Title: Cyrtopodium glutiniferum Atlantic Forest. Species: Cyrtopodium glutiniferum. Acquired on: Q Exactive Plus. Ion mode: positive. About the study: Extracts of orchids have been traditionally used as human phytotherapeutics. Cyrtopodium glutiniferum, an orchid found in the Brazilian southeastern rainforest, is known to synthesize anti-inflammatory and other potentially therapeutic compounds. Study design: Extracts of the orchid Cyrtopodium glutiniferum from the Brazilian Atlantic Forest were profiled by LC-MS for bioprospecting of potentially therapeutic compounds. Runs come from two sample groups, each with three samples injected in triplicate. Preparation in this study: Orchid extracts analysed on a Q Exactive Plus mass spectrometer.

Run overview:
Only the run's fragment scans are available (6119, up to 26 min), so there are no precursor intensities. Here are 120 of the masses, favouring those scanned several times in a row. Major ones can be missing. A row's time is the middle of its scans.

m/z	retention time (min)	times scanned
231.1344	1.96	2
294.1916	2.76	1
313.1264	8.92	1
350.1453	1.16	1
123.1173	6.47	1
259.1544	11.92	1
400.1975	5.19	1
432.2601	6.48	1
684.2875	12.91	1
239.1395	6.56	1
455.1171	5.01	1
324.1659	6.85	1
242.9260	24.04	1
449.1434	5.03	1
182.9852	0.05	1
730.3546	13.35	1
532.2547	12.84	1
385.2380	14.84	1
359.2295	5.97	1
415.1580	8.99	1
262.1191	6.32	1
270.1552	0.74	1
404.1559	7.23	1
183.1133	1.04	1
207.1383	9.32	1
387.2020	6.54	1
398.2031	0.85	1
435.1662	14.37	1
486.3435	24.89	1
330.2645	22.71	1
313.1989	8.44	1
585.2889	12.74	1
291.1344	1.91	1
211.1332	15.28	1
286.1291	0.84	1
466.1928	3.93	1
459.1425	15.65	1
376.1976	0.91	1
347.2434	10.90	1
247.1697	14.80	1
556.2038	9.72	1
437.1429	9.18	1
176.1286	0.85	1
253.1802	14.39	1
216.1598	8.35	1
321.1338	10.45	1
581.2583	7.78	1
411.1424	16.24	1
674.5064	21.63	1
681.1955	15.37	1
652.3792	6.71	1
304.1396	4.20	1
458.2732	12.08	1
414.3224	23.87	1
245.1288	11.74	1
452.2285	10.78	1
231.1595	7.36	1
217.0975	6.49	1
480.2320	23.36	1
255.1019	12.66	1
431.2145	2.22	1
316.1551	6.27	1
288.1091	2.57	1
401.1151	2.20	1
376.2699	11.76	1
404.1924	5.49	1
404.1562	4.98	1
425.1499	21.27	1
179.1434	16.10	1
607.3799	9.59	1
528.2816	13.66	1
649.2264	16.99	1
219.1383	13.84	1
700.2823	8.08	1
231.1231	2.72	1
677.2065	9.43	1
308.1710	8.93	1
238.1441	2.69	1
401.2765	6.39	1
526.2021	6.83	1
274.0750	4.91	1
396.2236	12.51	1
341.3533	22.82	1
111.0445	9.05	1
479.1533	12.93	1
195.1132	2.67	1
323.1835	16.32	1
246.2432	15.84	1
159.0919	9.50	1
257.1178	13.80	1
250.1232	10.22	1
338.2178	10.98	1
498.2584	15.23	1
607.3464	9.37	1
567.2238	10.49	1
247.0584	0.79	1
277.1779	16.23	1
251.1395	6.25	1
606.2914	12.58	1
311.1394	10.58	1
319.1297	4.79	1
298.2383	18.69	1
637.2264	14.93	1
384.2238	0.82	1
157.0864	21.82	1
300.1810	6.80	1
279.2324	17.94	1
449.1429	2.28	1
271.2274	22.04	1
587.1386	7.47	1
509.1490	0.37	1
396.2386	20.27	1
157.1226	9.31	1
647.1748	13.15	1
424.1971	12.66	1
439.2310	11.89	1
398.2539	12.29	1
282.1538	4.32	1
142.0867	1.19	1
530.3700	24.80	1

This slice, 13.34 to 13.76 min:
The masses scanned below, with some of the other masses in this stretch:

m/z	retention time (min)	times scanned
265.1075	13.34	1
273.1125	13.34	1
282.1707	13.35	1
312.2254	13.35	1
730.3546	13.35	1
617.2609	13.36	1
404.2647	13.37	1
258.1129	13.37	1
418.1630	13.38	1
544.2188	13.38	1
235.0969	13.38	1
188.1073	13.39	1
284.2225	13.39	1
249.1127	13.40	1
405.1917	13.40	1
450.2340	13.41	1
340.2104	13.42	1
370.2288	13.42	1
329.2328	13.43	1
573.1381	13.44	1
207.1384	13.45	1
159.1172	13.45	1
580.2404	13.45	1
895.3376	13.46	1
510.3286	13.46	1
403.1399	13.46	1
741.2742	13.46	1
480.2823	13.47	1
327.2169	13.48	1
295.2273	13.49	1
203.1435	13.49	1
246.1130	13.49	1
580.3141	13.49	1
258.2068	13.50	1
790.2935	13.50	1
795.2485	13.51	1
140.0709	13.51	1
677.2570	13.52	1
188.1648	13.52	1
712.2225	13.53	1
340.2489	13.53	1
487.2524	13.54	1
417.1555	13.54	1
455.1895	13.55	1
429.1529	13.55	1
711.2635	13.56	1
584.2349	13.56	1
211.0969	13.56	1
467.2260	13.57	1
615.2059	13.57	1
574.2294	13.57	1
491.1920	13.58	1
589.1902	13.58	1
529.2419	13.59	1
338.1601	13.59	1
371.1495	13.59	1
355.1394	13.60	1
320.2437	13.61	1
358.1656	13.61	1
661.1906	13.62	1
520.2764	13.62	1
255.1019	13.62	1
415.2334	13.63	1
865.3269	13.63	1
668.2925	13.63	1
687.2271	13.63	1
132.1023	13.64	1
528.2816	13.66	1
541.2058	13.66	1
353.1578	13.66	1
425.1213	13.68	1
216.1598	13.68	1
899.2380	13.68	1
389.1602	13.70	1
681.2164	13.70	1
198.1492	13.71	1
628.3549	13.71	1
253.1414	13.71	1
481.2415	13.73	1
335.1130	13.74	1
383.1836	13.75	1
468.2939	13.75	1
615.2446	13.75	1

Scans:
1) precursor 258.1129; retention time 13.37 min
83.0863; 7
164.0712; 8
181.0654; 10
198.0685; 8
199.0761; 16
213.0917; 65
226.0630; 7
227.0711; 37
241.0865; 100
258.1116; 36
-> Ion formula C15H16NO3+; adduct and structure open. Confidence 0.98.
Peak assignments: 258.1116: C15H16NO3+ precursor | 241.0865: C15H13O3+ (loss of NH3) | 227.0711: C14H11O3+ (loss of CH5N) | 213.0917: C14H13O2+ (loss of CH3NO) | 199.0761: C13H11O2+ (loss of C2H5NO) | 181.0654: C13H9O+ (loss of C2H7NO2) | 164.0712: C9H10NO2+ (loss of C6H6O) | 83.0863: C6H11+

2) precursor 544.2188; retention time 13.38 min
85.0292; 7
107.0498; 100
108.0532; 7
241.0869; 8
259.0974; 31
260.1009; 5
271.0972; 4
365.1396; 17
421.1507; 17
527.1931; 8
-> Ion C28H34NO10+, likely [M+NH4]+ of C28H30O10; structure open. Confidence 1.00.
Peak assignments: 527.1931: C28H31O10+ (loss of NH3) | 421.1507: C21H25O9+ | 365.1396: C22H21O5+ | 271.0972: C16H15O4+ | 259.0974: C15H15O4+ | 241.0869: C15H13O3+ | 107.0498: C7H7O+ | 85.0292: C4H5O2+

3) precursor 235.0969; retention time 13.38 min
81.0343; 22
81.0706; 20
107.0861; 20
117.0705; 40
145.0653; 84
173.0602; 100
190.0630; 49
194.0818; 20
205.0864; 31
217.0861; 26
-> Ion formula C13H15O4+; adduct and structure open. Confidence 0.99.
Peak assignments: 205.0864: C12H13O3+ (loss of CH2O) | 190.0630: C11H10O3+• | 173.0602: C11H9O2+ (loss of C2H6O2) | 145.0653: C10H9O+ (loss of C3H6O3) | 117.0705: C9H9+ | 107.0861: C8H11+ | 81.0706: C6H9+ | 81.0343: C5H5O+

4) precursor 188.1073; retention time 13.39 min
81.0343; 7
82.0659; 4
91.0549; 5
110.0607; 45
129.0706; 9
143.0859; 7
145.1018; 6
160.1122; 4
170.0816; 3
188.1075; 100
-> Ion formula C12H14NO+; adduct and structure open. Confidence 0.99.
Peak assignments: 188.1075: C12H14NO+ precursor | 160.1122: C11H14N+ (loss of CO) | 145.1018: C11H13+ (loss of HNCO) | 143.0859: C11H11+ (loss of CH3NO) | 129.0706: C10H9+ (loss of C2H5NO) | 110.0607: C6H8NO+ (loss of C6H6) | 91.0549: C7H7+ (loss of C5H7NO) | 82.0659: C5H8N+ | 81.0343: C5H5O+

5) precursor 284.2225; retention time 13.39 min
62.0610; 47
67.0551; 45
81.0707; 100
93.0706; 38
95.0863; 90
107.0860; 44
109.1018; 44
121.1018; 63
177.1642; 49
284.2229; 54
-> Ion formula C16H30NO3+; adduct and structure open. Confidence 1.00.
Peak assignments: 284.2229: C16H30NO3+ precursor | 177.1642: C13H21+ | 121.1018: C9H13+ | 109.1018: C8H13+ | 107.0860: C8H11+ | 95.0863: C7H11+ | 93.0706: C7H9+ | 81.0707: C6H9+ | 67.0551: C5H7+ | 62.0610: C2H8NO+

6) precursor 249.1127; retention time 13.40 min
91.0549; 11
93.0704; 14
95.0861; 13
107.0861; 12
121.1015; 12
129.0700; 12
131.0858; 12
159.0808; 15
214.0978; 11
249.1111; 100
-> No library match. No formula scored well. Fragments with one fitting formula: 131.0858 C10H11+, 121.1015 C9H13+, 107.0861 C8H11+, 95.0861 C7H11+, 93.0704 C7H9+, 91.0549 C7H7+. Commonly read as 91.0549 (benzyl or tropylium), though other structures fit.

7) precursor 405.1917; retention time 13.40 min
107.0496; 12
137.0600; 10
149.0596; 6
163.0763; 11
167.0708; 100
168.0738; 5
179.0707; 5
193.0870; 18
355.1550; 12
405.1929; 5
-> Ion formula C22H29O7+; adduct and structure open. Confidence 1.00.
Peak assignments: 405.1929: C22H29O7+ precursor | 355.1550: C21H23O5+ | 193.0870: C11H13O3+ | 179.0707: C10H11O3+ | 167.0708: C9H11O3+ | 163.0763: C10H11O2+ | 149.0596: C9H9O2+ | 137.0600: C8H9O2+ | 107.0496: C7H7O+

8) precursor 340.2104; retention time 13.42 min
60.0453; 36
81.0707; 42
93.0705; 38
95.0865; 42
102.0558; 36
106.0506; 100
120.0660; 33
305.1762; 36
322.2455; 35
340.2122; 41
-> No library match. No formula scored well. Fragments with one fitting formula: 120.0660 C4H10NO3+, 106.0506 C3H8NO3+, 102.0558 C4H8NO2+, 95.0865 C7H11+, 93.0705 C7H9+, 81.0707 C6H9+.

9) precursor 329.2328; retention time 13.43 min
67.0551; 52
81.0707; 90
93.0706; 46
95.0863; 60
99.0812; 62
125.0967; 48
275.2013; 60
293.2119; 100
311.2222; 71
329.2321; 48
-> Tentatively the lipid FA 18:2;O3 (C18H32O5, [M+H]+). Confidence 0.55.
Peak assignments: 329.2321: C18H33O5+ precursor | 293.2119: C18H29O3+ (loss of 2 H2O) | 275.2013: C18H27O2+ (loss of 3 H2O) | 125.0967: C8H13O+ | 99.0812: C6H11O+ | 95.0863: C7H11+ | 93.0706: C7H9+ | 81.0707: C6H9+ | 67.0551: C5H7+

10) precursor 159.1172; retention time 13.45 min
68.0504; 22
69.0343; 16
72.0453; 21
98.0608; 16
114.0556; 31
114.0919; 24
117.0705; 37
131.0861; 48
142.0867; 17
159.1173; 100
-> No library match. No formula scored well. Mass differences fit C2H4 to 131.0861, C3H6 to 117.0705. Fragments with one fitting formula: 131.0861 C10H11+, 117.0705 C9H9+.

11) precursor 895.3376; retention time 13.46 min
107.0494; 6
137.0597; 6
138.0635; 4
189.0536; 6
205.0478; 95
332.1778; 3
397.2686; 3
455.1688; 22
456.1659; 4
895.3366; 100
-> Best ion formula, uncertain: C44H56NaO18+. Confidence 0.51.
Peak assignments: 895.3366: C44H56NaO18+ precursor | 455.1688: C23H28NaO8+ | 205.0478: C9H10NaO4+ | 189.0536: C9H10NaO3+ | 137.0597: C8H9O2+ | 107.0494: C7H7O+

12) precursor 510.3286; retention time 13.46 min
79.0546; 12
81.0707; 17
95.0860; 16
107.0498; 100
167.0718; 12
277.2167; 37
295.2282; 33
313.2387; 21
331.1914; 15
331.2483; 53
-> Best ion formula, uncertain: C24H48NO10+. Confidence 0.65.
Peak assignments: 313.2387: C18H33O4+ | 167.0718: C9H11O3+ | 107.0498: C7H7O+ | 95.0860: C7H11+ | 81.0707: C6H9+ | 79.0546: C6H7+

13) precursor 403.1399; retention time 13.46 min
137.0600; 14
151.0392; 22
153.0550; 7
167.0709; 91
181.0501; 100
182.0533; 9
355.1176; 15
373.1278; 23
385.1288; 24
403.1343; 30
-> Ion C21H23O8+, likely [M+H]+ of C21H22O8; structure open. Confidence 0.84.
Peak assignments: 181.0501: C9H9O4+ | 167.0709: C9H11O3+ | 153.0550: C8H9O3+ | 151.0392: C8H7O3+ | 137.0600: C8H9O2+

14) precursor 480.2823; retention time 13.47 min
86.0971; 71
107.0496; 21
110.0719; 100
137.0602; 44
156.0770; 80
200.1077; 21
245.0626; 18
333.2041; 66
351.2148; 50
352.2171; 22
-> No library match. No formula scored well. Fragments with one fitting formula: 110.0719 C5H8N3+, 107.0496 C7H7O+, 86.0971 C5H12N+. Commonly read as 110.0719 (histidine immonium), 86.0971 (leucine or isoleucine immonium), though other structures fit.

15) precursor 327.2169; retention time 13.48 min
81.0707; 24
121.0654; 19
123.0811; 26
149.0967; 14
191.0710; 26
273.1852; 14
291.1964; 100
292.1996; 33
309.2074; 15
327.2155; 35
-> Ion formula C18H31O5+; adduct and structure open. Confidence 1.00.
Peak assignments: 327.2155: C18H31O5+ precursor | 309.2074: C18H29O4+ (loss of H2O) | 291.1964: C18H27O3+ (loss of 2 H2O) | 149.0967: C10H13O+ | 123.0811: C8H11O+ | 121.0654: C8H9O+ | 81.0707: C6H9+

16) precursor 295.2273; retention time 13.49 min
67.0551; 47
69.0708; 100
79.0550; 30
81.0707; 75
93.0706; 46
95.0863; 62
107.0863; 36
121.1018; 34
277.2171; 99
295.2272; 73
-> Ion formula C18H31O3+; adduct and structure open. Confidence 1.00.
Peak assignments: 295.2272: C18H31O3+ precursor | 277.2171: C18H29O2+ (loss of H2O) | 121.1018: C9H13+ | 107.0863: C8H11+ | 95.0863: C7H11+ | 93.0706: C7H9+ | 81.0707: C6H9+ | 79.0550: C6H7+ | 69.0708: C5H9+ | 67.0551: C5H7+

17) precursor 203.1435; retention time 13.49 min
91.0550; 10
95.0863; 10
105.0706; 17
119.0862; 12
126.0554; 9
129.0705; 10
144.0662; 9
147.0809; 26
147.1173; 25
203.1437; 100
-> Ion formula C14H19O+; adduct and structure open. Confidence 0.99.
Peak assignments: 203.1437: C14H19O+ precursor | 147.1173: C11H15+ (loss of C3H4O) | 147.0809: C10H11O+ (loss of C4H8) | 129.0705: C10H9+ (loss of C4H10O) | 119.0862: C9H11+ (loss of C5H8O) | 105.0706: C8H9+ (loss of C6H10O) | 95.0863: C7H11+ | 91.0550: C7H7+

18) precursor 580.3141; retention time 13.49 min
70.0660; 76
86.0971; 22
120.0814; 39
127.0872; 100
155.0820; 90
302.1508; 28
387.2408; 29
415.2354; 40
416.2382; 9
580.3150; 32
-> Ion C31H42N5O6+, likely [M+H]+ of C31H41N5O6; structure open. Confidence 0.99. Likely class: Polypeptides.
Peak assignments: 580.3150: C31H42N5O6+ precursor | 415.2354: C22H31N4O4+ | 387.2408: C21H31N4O3+ | 302.1508: C16H20N3O3+ | 155.0820: C7H11N2O2+ | 127.0872: C6H11N2O+ | 120.0814: C8H10N+ | 86.0971: C5H12N+ | 70.0660: C4H8N+
Chance of each structure for C31H41N5O6 [M+H]+: 0.12 CCC(C)C(NC(=O)C(Cc1ccccc1)NC(=O)C1CCCN1C(=O)CN)C(=O)NC(Cc1ccccc1)C(=O)O (in silico) | 0.88 other

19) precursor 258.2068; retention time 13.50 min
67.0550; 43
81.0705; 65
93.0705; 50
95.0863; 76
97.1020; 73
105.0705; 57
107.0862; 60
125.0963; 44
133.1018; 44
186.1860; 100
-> Ion formula C14H28NO3+; adduct and structure open. Confidence 0.99.
Peak assignments: 186.1860: C11H24NO+ (loss of C3H4O2) | 133.1018: C10H13+ | 125.0963: C8H13O+ | 107.0862: C8H11+ | 105.0705: C8H9+ | 97.1020: C7H13+ | 95.0863: C7H11+ | 93.0705: C7H9+ | 81.0705: C6H9+ | 67.0550: C5H7+

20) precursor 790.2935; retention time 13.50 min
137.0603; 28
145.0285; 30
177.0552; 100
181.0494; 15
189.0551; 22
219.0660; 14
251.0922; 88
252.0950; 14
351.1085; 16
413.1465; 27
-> Ion C38H48NO17+, likely [M+NH4]+ of C38H44O17; structure open. Confidence 0.87.
Peak assignments: 413.1465: C19H25O10+ | 351.1085: C17H19O8+ | 251.0922: C13H15O5+ | 219.0660: C12H11O4+ | 189.0551: C11H9O3+ | 177.0552: C10H9O3+ | 145.0285: C9H5O2+ | 137.0603: C8H9O2+

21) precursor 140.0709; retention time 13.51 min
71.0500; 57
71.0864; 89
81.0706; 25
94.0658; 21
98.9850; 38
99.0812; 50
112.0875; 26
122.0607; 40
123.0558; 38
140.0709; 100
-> Ion formula C7H10NO2+; adduct and structure open.

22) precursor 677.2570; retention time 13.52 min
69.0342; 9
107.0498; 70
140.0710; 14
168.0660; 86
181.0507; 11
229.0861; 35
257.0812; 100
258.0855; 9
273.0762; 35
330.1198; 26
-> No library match. No formula scored well. Fragments with one fitting formula: 168.0660 C8H10NO3+, 140.0710 C7H10NO2+, 107.0498 C7H7O+, 69.0342 C4H5O+.

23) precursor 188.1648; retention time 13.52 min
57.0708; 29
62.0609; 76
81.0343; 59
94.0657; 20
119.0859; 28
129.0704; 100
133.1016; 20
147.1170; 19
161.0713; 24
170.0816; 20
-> Ion C10H22NO2+, likely [M+H]+ of C10H21NO2; structure open.

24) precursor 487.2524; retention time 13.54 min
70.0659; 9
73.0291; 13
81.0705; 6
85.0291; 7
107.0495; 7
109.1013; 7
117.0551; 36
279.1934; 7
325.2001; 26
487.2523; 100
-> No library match. No formula scored well. Mass differences fit C6H10O5 to 325.2001. Fragments with one fitting formula: 117.0551 C5H9O3+, 109.1013 C8H13+, 107.0495 C7H7O+, 85.0291 C4H5O2+, 81.0705 C6H9+, 73.0291 C3H5O2+, 70.0659 C4H8N+. Commonly read as 70.0659 (proline immonium), though other structures fit.

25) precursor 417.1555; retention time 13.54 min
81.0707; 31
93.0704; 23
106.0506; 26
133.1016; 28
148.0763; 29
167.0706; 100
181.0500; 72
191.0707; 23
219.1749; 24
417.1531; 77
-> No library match. No formula scored well. Fragments with one fitting formula: 133.1016 C10H13+, 106.0506 C3H8NO3+, 93.0704 C7H9+, 81.0707 C6H9+.

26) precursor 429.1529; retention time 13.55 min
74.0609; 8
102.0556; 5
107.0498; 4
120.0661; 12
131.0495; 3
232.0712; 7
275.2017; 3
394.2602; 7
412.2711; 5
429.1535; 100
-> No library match. No formula scored well. Fragments with one fitting formula: 131.0495 C9H7O+, 120.0661 C4H10NO3+, 107.0498 C7H7O+, 102.0556 C4H8NO2+, 74.0609 C3H8NO+.

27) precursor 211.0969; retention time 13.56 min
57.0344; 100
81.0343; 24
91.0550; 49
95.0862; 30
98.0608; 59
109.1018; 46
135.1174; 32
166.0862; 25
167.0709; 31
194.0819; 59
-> Ion C11H15O4+, likely [M+H]+ of C11H14O4; structure open. Confidence 0.75.
Peak assignments: 167.0709: C9H11O3+ (loss of C2H4O) | 109.1018: C8H13+ | 95.0862: C7H11+ | 91.0550: C7H7+ | 81.0343: C5H5O+ | 57.0344: C3H5O+

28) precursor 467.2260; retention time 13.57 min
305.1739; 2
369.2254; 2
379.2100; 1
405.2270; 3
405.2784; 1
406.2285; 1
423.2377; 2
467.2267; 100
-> Ion C22H36NaO9+, likely [M+Na]+ of C22H36O9; structure open. Confidence 0.89.
Peak assignments: 467.2267: C22H36NaO9+ precursor | 423.2377: C21H36NaO7+ (loss of CO2) | 405.2270: C21H34NaO6+ (loss of CH2O3) | 305.1739: C16H26NaO4+

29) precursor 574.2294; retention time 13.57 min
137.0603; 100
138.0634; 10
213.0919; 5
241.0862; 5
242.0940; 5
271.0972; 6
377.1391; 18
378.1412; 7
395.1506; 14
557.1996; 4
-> Best ion formula, uncertain: C29H36NO11+. Confidence 0.51.
Peak assignments: 395.1506: C23H23O6+ | 271.0972: C16H15O4+ | 213.0919: C14H13O2+ | 137.0603: C8H9O2+

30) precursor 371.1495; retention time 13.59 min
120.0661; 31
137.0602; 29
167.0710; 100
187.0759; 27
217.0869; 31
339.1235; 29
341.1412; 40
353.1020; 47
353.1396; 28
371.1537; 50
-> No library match. No formula scored well. Mass differences fit H2O to 353.1396, CH2O to 341.1412, CH4O to 339.1235. Fragments with one fitting formula: 120.0661 C4H10NO3+.

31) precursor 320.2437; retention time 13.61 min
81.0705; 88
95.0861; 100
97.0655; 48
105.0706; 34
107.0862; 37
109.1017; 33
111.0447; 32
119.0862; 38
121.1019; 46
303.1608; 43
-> Best ion formula, uncertain: C16H34NO5+. Confidence 0.82.
Peak assignments: 121.1019: C9H13+ | 119.0862: C9H11+ | 111.0447: C6H7O2+ | 109.1017: C8H13+ | 107.0862: C8H11+ | 105.0706: C8H9+ | 97.0655: C6H9O+ | 95.0861: C7H11+ | 81.0705: C6H9+

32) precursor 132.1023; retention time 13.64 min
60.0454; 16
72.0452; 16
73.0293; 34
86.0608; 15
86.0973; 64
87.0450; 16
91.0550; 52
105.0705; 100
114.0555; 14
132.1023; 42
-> Ion C6H14NO2+, likely [M+H]+ of C6H13NO2; structure open.

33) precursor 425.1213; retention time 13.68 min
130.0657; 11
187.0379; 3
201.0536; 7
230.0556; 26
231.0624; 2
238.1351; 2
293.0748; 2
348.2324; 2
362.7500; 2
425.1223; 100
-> Ion C21H22NaO8+, likely [M+Na]+ of C21H22O8; structure open. Confidence 0.87.
Peak assignments: 425.1223: C21H22NaO8+ precursor | 230.0556: C11H11NaO4+• | 201.0536: C10H10NaO3+ | 187.0379: C9H8NaO3+

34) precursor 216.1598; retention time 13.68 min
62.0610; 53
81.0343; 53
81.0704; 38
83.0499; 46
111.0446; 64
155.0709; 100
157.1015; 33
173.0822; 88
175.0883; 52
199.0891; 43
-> Best ion formula, uncertain: C11H22NO3+. Confidence 0.65.
Peak assignments: 111.0446: C6H7O2+ | 83.0499: C5H7O+ | 81.0704: C6H9+ | 81.0343: C5H5O+ | 62.0610: C2H8NO+

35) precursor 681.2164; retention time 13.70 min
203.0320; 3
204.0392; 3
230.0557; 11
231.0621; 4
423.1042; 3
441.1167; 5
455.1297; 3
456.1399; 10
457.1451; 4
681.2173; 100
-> Ion C33H38NaO14+, likely [M+Na]+ of C33H38O14; structure open.

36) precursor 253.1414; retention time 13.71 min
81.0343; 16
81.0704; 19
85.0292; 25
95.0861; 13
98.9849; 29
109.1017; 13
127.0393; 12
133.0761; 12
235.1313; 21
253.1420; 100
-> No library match. Candidate ion formulas, none certain: C12H22NaO4+ 0.31. Mass differences fit H2O to 235.1313. Fragments with one fitting formula: 109.1017 C8H13+, 95.0861 C7H11+, 85.0292 C4H5O2+, 81.0704 C6H9+.

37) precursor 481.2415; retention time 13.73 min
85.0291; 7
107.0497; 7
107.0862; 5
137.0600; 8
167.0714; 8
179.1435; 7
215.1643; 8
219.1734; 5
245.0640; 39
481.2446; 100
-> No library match. Candidate ion formulas, none certain: C23H38NaO9+ 0.58. If right, neutral C23H38O9, [M+Na]+. Assuming C23H38NaO9+: peaks explained: 245.0640 C8H14NaO7+, 219.1734 C13H24NaO+, 179.1435 C12H19O+, 167.0714 C9H11O3+, 137.0600 C8H9O2+, 107.0862 C8H11+, 107.0497 C7H7O+, 85.0291 C4H5O2+.

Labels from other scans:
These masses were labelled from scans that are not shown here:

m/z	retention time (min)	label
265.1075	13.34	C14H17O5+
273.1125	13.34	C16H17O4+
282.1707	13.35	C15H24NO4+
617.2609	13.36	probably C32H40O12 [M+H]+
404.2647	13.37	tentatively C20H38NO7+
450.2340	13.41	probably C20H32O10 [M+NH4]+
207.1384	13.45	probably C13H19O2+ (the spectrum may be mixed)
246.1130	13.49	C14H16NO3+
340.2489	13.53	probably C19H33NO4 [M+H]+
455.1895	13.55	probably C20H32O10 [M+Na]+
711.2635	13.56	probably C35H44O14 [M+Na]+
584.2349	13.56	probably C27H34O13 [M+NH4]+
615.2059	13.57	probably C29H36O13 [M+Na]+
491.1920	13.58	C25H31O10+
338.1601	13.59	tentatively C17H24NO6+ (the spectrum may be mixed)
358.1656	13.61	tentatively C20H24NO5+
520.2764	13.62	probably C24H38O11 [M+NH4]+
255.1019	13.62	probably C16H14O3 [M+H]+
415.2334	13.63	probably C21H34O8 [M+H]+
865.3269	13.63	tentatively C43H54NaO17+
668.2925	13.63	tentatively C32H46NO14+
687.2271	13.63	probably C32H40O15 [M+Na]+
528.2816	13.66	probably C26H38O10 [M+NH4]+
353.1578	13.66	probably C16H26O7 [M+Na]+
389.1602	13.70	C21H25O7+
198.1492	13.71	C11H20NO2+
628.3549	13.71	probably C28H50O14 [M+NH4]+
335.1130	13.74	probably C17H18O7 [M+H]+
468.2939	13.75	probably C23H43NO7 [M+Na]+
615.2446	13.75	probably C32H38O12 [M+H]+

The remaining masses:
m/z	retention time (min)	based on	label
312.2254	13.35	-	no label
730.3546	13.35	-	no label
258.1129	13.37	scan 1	C15H16NO3+
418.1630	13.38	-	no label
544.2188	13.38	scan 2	probably C28H30O10 [M+NH4]+
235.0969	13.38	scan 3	C13H15O4+
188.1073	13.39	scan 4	C12H14NO+
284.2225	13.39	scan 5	C16H30NO3+
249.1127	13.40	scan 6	no label
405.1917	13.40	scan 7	C22H29O7+
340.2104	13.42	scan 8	no label
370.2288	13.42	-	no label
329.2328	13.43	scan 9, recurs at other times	tentatively FA 18:2;O3, C18H32O5 [M+H]+ (perhaps background, or a peak's tail)
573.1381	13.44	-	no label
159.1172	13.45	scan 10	no label
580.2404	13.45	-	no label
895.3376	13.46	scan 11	tentatively C44H56NaO18+
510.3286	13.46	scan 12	tentatively C24H48NO10+
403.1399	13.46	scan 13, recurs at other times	probably C21H22O8 [M+H]+ (perhaps background, or a peak's tail)
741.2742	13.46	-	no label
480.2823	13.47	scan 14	no label
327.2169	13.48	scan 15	C18H31O5+
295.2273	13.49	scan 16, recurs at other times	C18H31O3+ (perhaps background, or a peak's tail)
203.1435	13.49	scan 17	C14H19O+
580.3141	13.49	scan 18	probably C31H41N5O6 [M+H]+
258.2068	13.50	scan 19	C14H28NO3+
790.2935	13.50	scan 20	probably C38H44O17 [M+NH4]+
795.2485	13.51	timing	probably [M+Na]+ of the molecule that gives 790.2935 (C38H44O17)
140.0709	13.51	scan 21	probably C7H10NO2+
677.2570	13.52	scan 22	no label
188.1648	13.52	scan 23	probably C10H21NO2 [M+H]+
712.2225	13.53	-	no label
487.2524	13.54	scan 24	no label
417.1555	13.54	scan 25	no label
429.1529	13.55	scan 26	no label
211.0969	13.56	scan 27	probably C11H14O4 [M+H]+
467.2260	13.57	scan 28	probably C22H36O9 [M+Na]+
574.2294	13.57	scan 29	tentatively C29H36NO11+
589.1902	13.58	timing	probably [M+Na]+ of the molecule that gives 584.2349 (C27H34O13)
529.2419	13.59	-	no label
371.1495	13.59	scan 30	no label
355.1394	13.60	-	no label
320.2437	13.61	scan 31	tentatively C16H34NO5+
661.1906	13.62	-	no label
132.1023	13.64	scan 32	probably C6H13NO2 [M+H]+
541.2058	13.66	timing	probably [M+K]+ of the molecule that gives 520.2764 (C24H38O11)
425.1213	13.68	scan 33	probably C21H22O8 [M+Na]+
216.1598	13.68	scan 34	tentatively C11H22NO3+
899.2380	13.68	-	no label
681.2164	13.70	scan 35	probably C33H38O14 [M+Na]+
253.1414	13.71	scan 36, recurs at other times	no label (perhaps background, or a peak's tail)
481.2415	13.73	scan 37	no label
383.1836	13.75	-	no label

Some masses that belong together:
- At 13.50 min, 2 masses probably come from one molecule, C38H44O17: 790.2935 [M+NH4]+ and 795.2485 [M+Na]+.
- At 13.56 min, 2 masses probably come from one molecule, C27H34O13: 584.2349 [M+NH4]+ and 589.1902 [M+Na]+.
- At 13.62 min, 2 masses probably come from one molecule, C24H38O11: 520.2764 [M+NH4]+ and 541.2058 [M+K]+.